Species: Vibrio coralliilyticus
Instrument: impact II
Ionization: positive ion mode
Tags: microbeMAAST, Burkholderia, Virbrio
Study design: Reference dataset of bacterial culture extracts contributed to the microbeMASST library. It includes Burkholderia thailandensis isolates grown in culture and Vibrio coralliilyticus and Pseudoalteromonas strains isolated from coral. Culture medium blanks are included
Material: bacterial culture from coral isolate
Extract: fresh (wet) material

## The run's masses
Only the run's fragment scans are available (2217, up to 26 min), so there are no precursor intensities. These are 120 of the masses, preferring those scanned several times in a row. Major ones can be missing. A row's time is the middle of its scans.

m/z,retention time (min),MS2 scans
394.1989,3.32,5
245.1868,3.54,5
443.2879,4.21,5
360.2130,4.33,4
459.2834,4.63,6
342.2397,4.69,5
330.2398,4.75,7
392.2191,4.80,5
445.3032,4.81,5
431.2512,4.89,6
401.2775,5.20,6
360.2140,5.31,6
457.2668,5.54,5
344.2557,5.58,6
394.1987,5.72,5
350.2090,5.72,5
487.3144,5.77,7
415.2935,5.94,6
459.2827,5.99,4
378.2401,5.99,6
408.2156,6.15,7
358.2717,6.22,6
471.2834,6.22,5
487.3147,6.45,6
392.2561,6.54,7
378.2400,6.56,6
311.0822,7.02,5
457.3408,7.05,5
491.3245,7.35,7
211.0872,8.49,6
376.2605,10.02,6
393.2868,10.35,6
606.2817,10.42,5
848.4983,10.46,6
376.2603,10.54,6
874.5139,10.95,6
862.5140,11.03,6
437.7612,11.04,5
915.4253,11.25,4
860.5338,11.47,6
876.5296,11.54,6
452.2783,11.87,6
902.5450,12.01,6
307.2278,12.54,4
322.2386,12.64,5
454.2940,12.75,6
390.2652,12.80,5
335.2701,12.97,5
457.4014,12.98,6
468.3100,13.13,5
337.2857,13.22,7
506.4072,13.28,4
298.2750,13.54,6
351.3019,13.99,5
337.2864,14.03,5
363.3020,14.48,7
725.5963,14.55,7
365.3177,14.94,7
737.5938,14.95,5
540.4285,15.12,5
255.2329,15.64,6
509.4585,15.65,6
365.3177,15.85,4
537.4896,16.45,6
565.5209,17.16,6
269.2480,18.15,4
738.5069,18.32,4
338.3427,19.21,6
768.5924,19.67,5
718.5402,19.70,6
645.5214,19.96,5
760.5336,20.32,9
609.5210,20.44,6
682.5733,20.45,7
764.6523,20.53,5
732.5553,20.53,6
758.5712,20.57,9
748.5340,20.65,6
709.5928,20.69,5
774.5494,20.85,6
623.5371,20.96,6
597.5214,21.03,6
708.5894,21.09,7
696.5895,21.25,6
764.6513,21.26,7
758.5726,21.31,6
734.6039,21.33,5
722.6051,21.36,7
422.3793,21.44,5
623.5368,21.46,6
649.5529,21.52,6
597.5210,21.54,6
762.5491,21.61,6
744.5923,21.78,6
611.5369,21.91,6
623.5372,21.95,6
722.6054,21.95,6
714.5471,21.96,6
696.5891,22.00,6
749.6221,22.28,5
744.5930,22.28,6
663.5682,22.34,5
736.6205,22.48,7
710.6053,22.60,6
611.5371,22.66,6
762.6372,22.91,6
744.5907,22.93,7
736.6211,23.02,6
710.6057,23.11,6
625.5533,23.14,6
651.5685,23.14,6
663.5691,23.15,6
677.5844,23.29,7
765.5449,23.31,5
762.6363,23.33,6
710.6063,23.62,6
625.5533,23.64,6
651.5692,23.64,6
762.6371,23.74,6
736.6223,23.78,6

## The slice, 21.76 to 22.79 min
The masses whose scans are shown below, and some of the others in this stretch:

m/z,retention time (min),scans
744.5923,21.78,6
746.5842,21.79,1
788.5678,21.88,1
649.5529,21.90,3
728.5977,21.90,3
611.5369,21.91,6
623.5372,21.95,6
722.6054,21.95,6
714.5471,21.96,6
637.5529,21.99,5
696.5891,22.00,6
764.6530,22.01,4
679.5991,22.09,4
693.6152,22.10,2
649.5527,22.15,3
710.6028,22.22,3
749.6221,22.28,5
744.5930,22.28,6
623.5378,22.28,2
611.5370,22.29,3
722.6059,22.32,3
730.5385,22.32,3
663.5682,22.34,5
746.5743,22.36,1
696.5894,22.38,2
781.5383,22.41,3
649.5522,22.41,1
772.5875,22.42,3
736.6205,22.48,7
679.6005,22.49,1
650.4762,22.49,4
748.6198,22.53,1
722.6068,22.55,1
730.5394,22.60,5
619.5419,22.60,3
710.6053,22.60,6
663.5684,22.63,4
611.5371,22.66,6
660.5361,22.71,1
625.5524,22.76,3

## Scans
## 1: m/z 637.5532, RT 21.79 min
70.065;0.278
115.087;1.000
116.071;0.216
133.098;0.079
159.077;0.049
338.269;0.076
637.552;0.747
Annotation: Likely formula C38H72N2O5 ([M+H]+, ion C38H73N2O5+). Class: Carboxylic acids and derivatives.
Possible structures for C38H72N2O5 [M+H]+ (probability):
  CCCCCCCCC=CCCCCCCCC(=O)OC(CCCCCCC)CCCCCCC(=O)NC(CCCN)C(=O)O (0.12)
  CCCCCCC=CCCCCCCCC(=O)OC(CCCCCCCC)CCCCCCCC(=O)NC(CCCN)C(=O)O (0.04)
  CCCCCCCCC=CCCCCCCCC(=O)OC(CCCCCCCCCCCC)CC(=O)NC(CCCN)C(=O)O (in silico) (0.04)
  CCCCCCCCC=CCCCCCCCCCC(=O)OC(CCCCCC)CCCCCC(=O)NC(CCCN)C(=O)O (0.03)
  other (0.77)
Annotated peaks:
  637.552: C38H73N2O5+ precursor
  338.269: C20H36NO3+
  133.098: C5H13N2O2+
  116.071: C5H10NO2+
  115.087: C5H11N2O+
  70.065: C4H8N+

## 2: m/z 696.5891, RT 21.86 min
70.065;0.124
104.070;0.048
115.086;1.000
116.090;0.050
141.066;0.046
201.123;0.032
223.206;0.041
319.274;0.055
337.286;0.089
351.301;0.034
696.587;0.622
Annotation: Tentative composition C40H78N3O6+.
Annotated peaks:
  696.587: C40H78N3O6+ precursor
  337.286: C20H37N2O2+
  319.274: C20H35N2O+
  223.206: C15H27O+
  141.066: C6H9N2O2+
  115.086: C5H11N2O+
  104.070: C4H10NO2+
  70.065: C4H8N+

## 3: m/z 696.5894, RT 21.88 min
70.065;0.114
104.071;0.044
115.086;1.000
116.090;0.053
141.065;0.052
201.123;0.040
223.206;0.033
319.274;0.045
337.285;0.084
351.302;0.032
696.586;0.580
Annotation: Tentative composition C40H78N3O6+.
Annotated peaks:
  696.586: C40H78N3O6+ precursor
  337.285: C20H37N2O2+
  319.274: C20H35N2O+
  141.065: C6H9N2O2+
  115.086: C5H11N2O+
  104.071: C4H10NO2+
  70.065: C4H8N+

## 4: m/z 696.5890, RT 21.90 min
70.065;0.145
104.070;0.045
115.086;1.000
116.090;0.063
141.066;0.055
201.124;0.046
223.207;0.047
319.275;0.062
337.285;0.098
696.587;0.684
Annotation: Tentative composition C40H78N3O6+.
Annotated peaks:
  696.587: C40H78N3O6+ precursor
  337.285: C20H37N2O2+
  319.275: C20H35N2O+
  223.207: C15H27O+
  201.124: C9H17N2O3+
  141.066: C6H9N2O2+
  115.086: C5H11N2O+
  104.070: C4H10NO2+
  70.065: C4H8N+

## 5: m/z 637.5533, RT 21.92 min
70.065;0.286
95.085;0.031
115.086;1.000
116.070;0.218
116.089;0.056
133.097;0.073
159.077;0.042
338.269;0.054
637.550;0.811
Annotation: Likely formula C38H72N2O5 ([M+H]+, ion C38H73N2O5+). Class: Carboxylic acids and derivatives.
Possible structures for C38H72N2O5 [M+H]+ (probability):
  CCCCCCCCC=CCCCCCCCC(=O)OC(CCCCCCC)CCCCCCC(=O)NC(CCCN)C(=O)O (0.12)
  CCCCCCC=CCCCCCCCC(=O)OC(CCCCCCCC)CCCCCCCC(=O)NC(CCCN)C(=O)O (0.04)
  CCCCCCCCC=CCCCCCCCC(=O)OC(CCCCCCCCCCCC)CC(=O)NC(CCCN)C(=O)O (in silico) (0.04)
  CCCCCCCCC=CCCCCCCCCCC(=O)OC(CCCCCC)CCCCCC(=O)NC(CCCN)C(=O)O (0.03)
  other (0.77)
Annotated peaks:
  637.550: C38H73N2O5+ precursor
  338.269: C20H36NO3+
  159.077: C6H11N2O3+
  133.097: C5H13N2O2+
  116.070: C5H10NO2+
  115.086: C5H11N2O+
  70.065: C4H8N+

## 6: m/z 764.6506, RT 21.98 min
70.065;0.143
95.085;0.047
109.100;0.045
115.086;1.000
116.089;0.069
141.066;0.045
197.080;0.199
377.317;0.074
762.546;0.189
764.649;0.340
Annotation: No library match. No formula scored well. Fragments with one fitting formula: 115.086 C5H11N2O+, 70.065 C4H8N+.

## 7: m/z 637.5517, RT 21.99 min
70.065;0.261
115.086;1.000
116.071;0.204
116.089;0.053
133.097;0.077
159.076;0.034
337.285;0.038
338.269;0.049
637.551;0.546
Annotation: Likely formula C38H72N2O5 ([M+H]+, ion C38H73N2O5+). Class: Carboxylic acids and derivatives.
Possible structures for C38H72N2O5 [M+H]+ (probability):
  CCCCCCCCC=CCCCCCCCC(=O)OC(CCCCCCC)CCCCCCC(=O)NC(CCCN)C(=O)O (0.12)
  CCCCCCC=CCCCCCCCC(=O)OC(CCCCCCCC)CCCCCCCC(=O)NC(CCCN)C(=O)O (0.04)
  CCCCCCCCC=CCCCCCCCC(=O)OC(CCCCCCCCCCCC)CC(=O)NC(CCCN)C(=O)O (in silico) (0.04)
  CCCCCCCCC=CCCCCCCCCCC(=O)OC(CCCCCC)CCCCCC(=O)NC(CCCN)C(=O)O (0.03)
  other (0.77)
Annotated peaks:
  637.551: C38H73N2O5+ precursor
  338.269: C20H36NO3+
  133.097: C5H13N2O2+
  116.071: C5H10NO2+
  115.086: C5H11N2O+
  70.065: C4H8N+

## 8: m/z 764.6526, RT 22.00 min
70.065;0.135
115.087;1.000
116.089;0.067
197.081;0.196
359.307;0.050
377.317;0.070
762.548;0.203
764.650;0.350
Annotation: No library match. No formula scored well. Fragments with one fitting formula: 115.087 C5H11N2O+, 70.065 C4H8N+.

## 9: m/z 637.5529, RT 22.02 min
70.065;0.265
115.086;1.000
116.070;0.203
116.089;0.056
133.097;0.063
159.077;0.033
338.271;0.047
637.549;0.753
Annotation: Likely formula C38H72N2O5 ([M+H]+, ion C38H73N2O5+). Class: Carboxylic acids and derivatives.
Possible structures for C38H72N2O5 [M+H]+ (probability):
  CCCCCCCCC=CCCCCCCCC(=O)OC(CCCCCCC)CCCCCCC(=O)NC(CCCN)C(=O)O (0.12)
  CCCCCCC=CCCCCCCCC(=O)OC(CCCCCCCC)CCCCCCCC(=O)NC(CCCN)C(=O)O (0.04)
  CCCCCCCCC=CCCCCCCCC(=O)OC(CCCCCCCCCCCC)CC(=O)NC(CCCN)C(=O)O (in silico) (0.04)
  CCCCCCCCC=CCCCCCCCCCC(=O)OC(CCCCCC)CCCCCC(=O)NC(CCCN)C(=O)O (0.03)
  other (0.77)
Annotated peaks:
  637.549: C38H73N2O5+ precursor
  133.097: C5H13N2O2+
  116.070: C5H10NO2+
  115.086: C5H11N2O+
  70.065: C4H8N+

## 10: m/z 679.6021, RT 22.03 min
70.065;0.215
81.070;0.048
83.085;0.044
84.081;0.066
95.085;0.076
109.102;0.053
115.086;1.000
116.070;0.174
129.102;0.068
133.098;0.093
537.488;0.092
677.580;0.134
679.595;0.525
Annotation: Likely formula C41H78N2O5 ([M+H]+, ion C41H79N2O5+).
Annotated peaks:
  679.595: C41H79N2O5+ precursor
  537.488: C34H65O4+
  133.098: C5H13N2O2+
  129.102: C6H13N2O+
  116.070: C5H10NO2+
  115.086: C5H11N2O+
  109.102: C8H13+
  95.085: C7H11+
  84.081: C5H10N+
  83.085: C6H11+
  81.070: C6H9+
  70.065: C4H8N+

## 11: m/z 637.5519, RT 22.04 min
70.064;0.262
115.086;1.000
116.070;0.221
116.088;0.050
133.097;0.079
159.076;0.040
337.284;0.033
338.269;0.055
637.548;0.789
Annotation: Likely formula C38H72N2O5 ([M+H]+, ion C38H73N2O5+). Class: Carboxylic acids and derivatives.
Possible structures for C38H72N2O5 [M+H]+ (probability):
  CCCCCCCCC=CCCCCCCCC(=O)OC(CCCCCCC)CCCCCCC(=O)NC(CCCN)C(=O)O (0.12)
  CCCCCCC=CCCCCCCCC(=O)OC(CCCCCCCC)CCCCCCCC(=O)NC(CCCN)C(=O)O (0.04)
  CCCCCCCCC=CCCCCCCCC(=O)OC(CCCCCCCCCCCC)CC(=O)NC(CCCN)C(=O)O (in silico) (0.04)
  CCCCCCCCC=CCCCCCCCCCC(=O)OC(CCCCCC)CCCCCC(=O)NC(CCCN)C(=O)O (0.03)
  other (0.77)
Annotated peaks:
  637.548: C38H73N2O5+ precursor
  338.269: C20H36NO3+
  133.097: C5H13N2O2+
  116.070: C5H10NO2+
  115.086: C5H11N2O+
  70.064: C4H8N+

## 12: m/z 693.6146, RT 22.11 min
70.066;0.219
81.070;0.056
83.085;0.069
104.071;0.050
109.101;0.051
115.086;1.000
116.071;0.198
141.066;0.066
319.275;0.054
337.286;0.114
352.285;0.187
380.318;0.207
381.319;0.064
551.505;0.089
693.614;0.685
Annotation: Likely formula C42H80N2O5 ([M+H]+, ion C42H81N2O5+). Class: Carboxylic acids and derivatives.
Possible structures for C42H80N2O5 [M+H]+ (probability):
  CCCCCCCCC=CCCCCCCCCCCCC(=O)OC(CCCCCCC)CCCCCCC(=O)NC(CCCN)C(=O)O (0.16)
  CCCCCCCCC=CCCCC(CCCCCCCC(=O)NC(CCCN)C(=O)O)OC(=O)CCCCCCCCCCCCCC (0.09)
  CCCCCCCCCC=CCCCCCCCCCC(=O)OC(CCCCCCCC)CCCCCCC(=O)NC(CCCN)C(=O)O (0.03)
  other (0.72)
Annotated peaks:
  693.614: C42H81N2O5+ precursor
  551.505: C35H67O4+
  380.318: C26H40N2+•
  352.285: C21H38NO3+
  337.286: C20H37N2O2+
  319.275: C20H35N2O+
  141.066: C6H9N2O2+
  116.071: C5H10NO2+
  115.086: C5H11N2O+
  109.101: C8H13+
  104.071: C4H10NO2+
  83.085: C6H11+
  81.070: C6H9+
  70.066: C4H8N+

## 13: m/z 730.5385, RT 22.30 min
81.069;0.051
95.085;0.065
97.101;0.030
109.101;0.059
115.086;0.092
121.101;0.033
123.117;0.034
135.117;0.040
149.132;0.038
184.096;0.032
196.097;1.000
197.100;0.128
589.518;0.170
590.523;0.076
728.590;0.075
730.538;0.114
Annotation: Likely formula C40H76NO8P ([M+H]+, ion C40H77NO8P+).
Annotated peaks:
  730.538: C40H77NO8P+ precursor
  589.518: C38H69O4+
  196.097: C10H14NO3+
  109.101: C8H13+
  95.085: C7H11+
  81.069: C6H9+

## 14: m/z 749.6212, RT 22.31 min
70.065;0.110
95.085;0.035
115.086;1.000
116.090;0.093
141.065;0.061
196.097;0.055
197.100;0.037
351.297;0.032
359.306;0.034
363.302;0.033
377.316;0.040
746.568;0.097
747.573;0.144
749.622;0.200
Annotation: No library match. No formula scored well. Fragments with one fitting formula: 141.065 C6H9N2O2+, 115.086 C5H11N2O+, 70.065 C4H8N+.

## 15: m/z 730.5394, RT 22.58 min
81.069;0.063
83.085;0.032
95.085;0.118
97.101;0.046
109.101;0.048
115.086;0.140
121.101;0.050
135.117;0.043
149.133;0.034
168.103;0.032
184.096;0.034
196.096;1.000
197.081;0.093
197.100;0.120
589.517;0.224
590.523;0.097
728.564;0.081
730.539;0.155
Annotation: Likely formula C40H76NO8P ([M+H]+, ion C40H77NO8P+).
Annotated peaks:
  730.539: C40H77NO8P+ precursor
  589.517: C38H69O4+
  197.081: C10H13O4+
  196.096: C10H14NO3+
  135.117: C10H15+
  121.101: C9H13+
  109.101: C8H13+
  97.101: C7H13+
  95.085: C7H11+
  81.069: C6H9+

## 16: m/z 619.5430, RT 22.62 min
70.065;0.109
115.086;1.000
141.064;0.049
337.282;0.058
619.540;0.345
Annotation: Ion formula C38H71N2O4+; adduct and structure open. Another ion of the same compound would help confirm this.
Annotated peaks:
  619.540: C38H71N2O4+ precursor
  115.086: C5H11N2O+
  70.065: C4H8N+

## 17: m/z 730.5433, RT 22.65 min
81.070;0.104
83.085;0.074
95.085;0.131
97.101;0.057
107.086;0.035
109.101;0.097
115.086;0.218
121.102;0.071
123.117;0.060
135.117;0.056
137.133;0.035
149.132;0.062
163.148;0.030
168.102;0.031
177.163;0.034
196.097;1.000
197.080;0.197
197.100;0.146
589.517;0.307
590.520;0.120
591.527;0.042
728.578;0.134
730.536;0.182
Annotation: phosphatidylethanolamine; PE 35:2; C40H76NO8P; [M+H]+.
Annotated peaks:
  730.536: C40H77NO8P+ precursor
  589.517: C38H69O4+
  197.080: C10H13O4+
  196.097: C10H14NO3+
  149.132: C11H17+
  135.117: C10H15+
  123.117: C9H15+
  121.102: C9H13+
  109.101: C8H13+
  97.101: C7H13+
  95.085: C7H11+
  83.085: C6H11+
  81.070: C6H9+

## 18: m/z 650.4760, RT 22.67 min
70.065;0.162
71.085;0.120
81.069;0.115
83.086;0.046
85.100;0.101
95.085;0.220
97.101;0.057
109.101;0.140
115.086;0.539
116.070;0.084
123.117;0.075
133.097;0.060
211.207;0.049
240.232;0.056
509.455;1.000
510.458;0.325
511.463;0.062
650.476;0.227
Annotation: phosphatidylethanolamine; PE 29:0; C34H68NO8P; [M+H]+. Only the total of carbons and double bonds is known.
Annotated peaks:
  650.476: C34H69NO8P+ precursor
  509.455: C32H61O4+
  240.232: C15H30NO+
  211.207: C14H27O+
  123.117: C9H15+
  116.070: C5H10NO2+
  109.101: C8H13+
  97.101: C7H13+
  95.085: C7H11+
  85.100: C6H13+
  83.086: C6H11+
  81.069: C6H9+
  71.085: C5H11+
  70.065: C4H8N+

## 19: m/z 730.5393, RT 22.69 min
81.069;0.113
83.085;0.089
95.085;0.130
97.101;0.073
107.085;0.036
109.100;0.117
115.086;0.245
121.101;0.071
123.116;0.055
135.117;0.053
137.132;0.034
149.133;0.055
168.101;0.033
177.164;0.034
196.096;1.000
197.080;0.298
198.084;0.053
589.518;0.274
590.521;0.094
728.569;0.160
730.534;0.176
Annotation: Likely formula C40H76NO8P ([M+H]+, ion C40H77NO8P+). Class: Glycerophospholipids.
Annotated peaks:
  730.534: C40H77NO8P+ precursor
  589.518: C38H69O4+
  197.080: C10H13O4+
  196.096: C10H14NO3+
  149.133: C11H17+
  135.117: C10H15+
  123.116: C9H15+
  121.101: C9H13+
  109.100: C8H13+
  97.101: C7H13+
  95.085: C7H11+
  83.085: C6H11+
  81.069: C6H9+

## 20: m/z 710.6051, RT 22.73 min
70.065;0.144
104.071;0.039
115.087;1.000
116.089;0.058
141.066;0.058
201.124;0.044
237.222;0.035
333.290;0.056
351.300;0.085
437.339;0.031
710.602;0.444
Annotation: Likely formula C41H79N3O6 ([M+H]+, ion C41H80N3O6+).
Possible structures for C41H79N3O6 [M+H]+ (probability):
  CCCCCCCCCCCCCCCC(=O)OC(CCCCCCCCCCCCC)CC(=O)NC(CCCN)C(=O)NCCCC(=O)O (in silico) (0.11)
  other (0.89)
Annotated peaks:
  710.602: C41H80N3O6+ precursor
  351.300: C21H39N2O2+
  333.290: C21H37N2O+
  201.124: C9H17N2O3+
  141.066: C6H9N2O2+
  115.087: C5H11N2O+
  70.065: C4H8N+

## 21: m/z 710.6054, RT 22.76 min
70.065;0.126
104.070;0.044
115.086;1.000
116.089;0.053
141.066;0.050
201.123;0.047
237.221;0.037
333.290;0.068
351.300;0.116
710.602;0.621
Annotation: Ion formula C41H80N3O6+; adduct and structure open.
Annotated peaks:
  710.602: C41H80N3O6+ precursor
  351.300: C21H39N2O2+
  333.290: C21H37N2O+
  201.123: C9H17N2O3+
  141.066: C6H9N2O2+
  115.086: C5H11N2O+
  104.070: C4H10NO2+
  70.065: C4H8N+

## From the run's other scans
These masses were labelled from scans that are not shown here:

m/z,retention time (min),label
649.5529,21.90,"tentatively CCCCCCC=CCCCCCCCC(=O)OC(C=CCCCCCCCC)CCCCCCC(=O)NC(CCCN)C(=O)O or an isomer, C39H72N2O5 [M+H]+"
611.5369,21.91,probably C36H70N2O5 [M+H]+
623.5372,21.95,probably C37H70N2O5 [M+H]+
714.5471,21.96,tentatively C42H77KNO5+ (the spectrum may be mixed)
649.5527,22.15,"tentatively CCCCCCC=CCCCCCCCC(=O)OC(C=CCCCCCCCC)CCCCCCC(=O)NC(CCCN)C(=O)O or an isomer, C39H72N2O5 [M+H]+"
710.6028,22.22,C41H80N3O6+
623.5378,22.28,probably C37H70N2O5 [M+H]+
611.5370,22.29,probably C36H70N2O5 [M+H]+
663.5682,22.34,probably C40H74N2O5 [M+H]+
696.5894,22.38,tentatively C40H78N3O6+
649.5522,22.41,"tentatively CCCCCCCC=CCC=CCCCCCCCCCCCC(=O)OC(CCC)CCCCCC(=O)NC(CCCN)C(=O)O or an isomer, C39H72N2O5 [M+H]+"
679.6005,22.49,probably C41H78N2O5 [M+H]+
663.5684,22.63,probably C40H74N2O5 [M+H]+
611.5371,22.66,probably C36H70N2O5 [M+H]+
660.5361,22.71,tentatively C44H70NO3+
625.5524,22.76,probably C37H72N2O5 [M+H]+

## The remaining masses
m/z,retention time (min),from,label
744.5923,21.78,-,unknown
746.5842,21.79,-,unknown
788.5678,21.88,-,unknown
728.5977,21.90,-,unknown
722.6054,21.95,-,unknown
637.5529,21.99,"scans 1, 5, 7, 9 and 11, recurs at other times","probably C38H72N2O5 [M+H]+ (perhaps background, or a peak's tail)"
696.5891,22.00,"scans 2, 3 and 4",tentatively C40H78N3O6+
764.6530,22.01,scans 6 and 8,unknown
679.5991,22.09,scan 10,probably C41H78N2O5 [M+H]+
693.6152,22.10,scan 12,probably C42H80N2O5 [M+H]+
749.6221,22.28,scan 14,unknown
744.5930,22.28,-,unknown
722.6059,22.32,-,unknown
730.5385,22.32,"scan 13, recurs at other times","probably C40H76NO8P [M+H]+ (perhaps background, or a peak's tail)"
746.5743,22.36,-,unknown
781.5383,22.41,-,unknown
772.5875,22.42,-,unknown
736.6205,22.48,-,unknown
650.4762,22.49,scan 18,"PE 29:0, C34H68NO8P [M+H]+"
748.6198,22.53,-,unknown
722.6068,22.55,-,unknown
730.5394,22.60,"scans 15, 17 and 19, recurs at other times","PE 35:2, C40H76NO8P [M+H]+ (perhaps background, or a peak's tail)"
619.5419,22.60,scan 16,probably C38H71N2O4+
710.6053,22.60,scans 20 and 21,probably C41H79N3O6 [M+H]+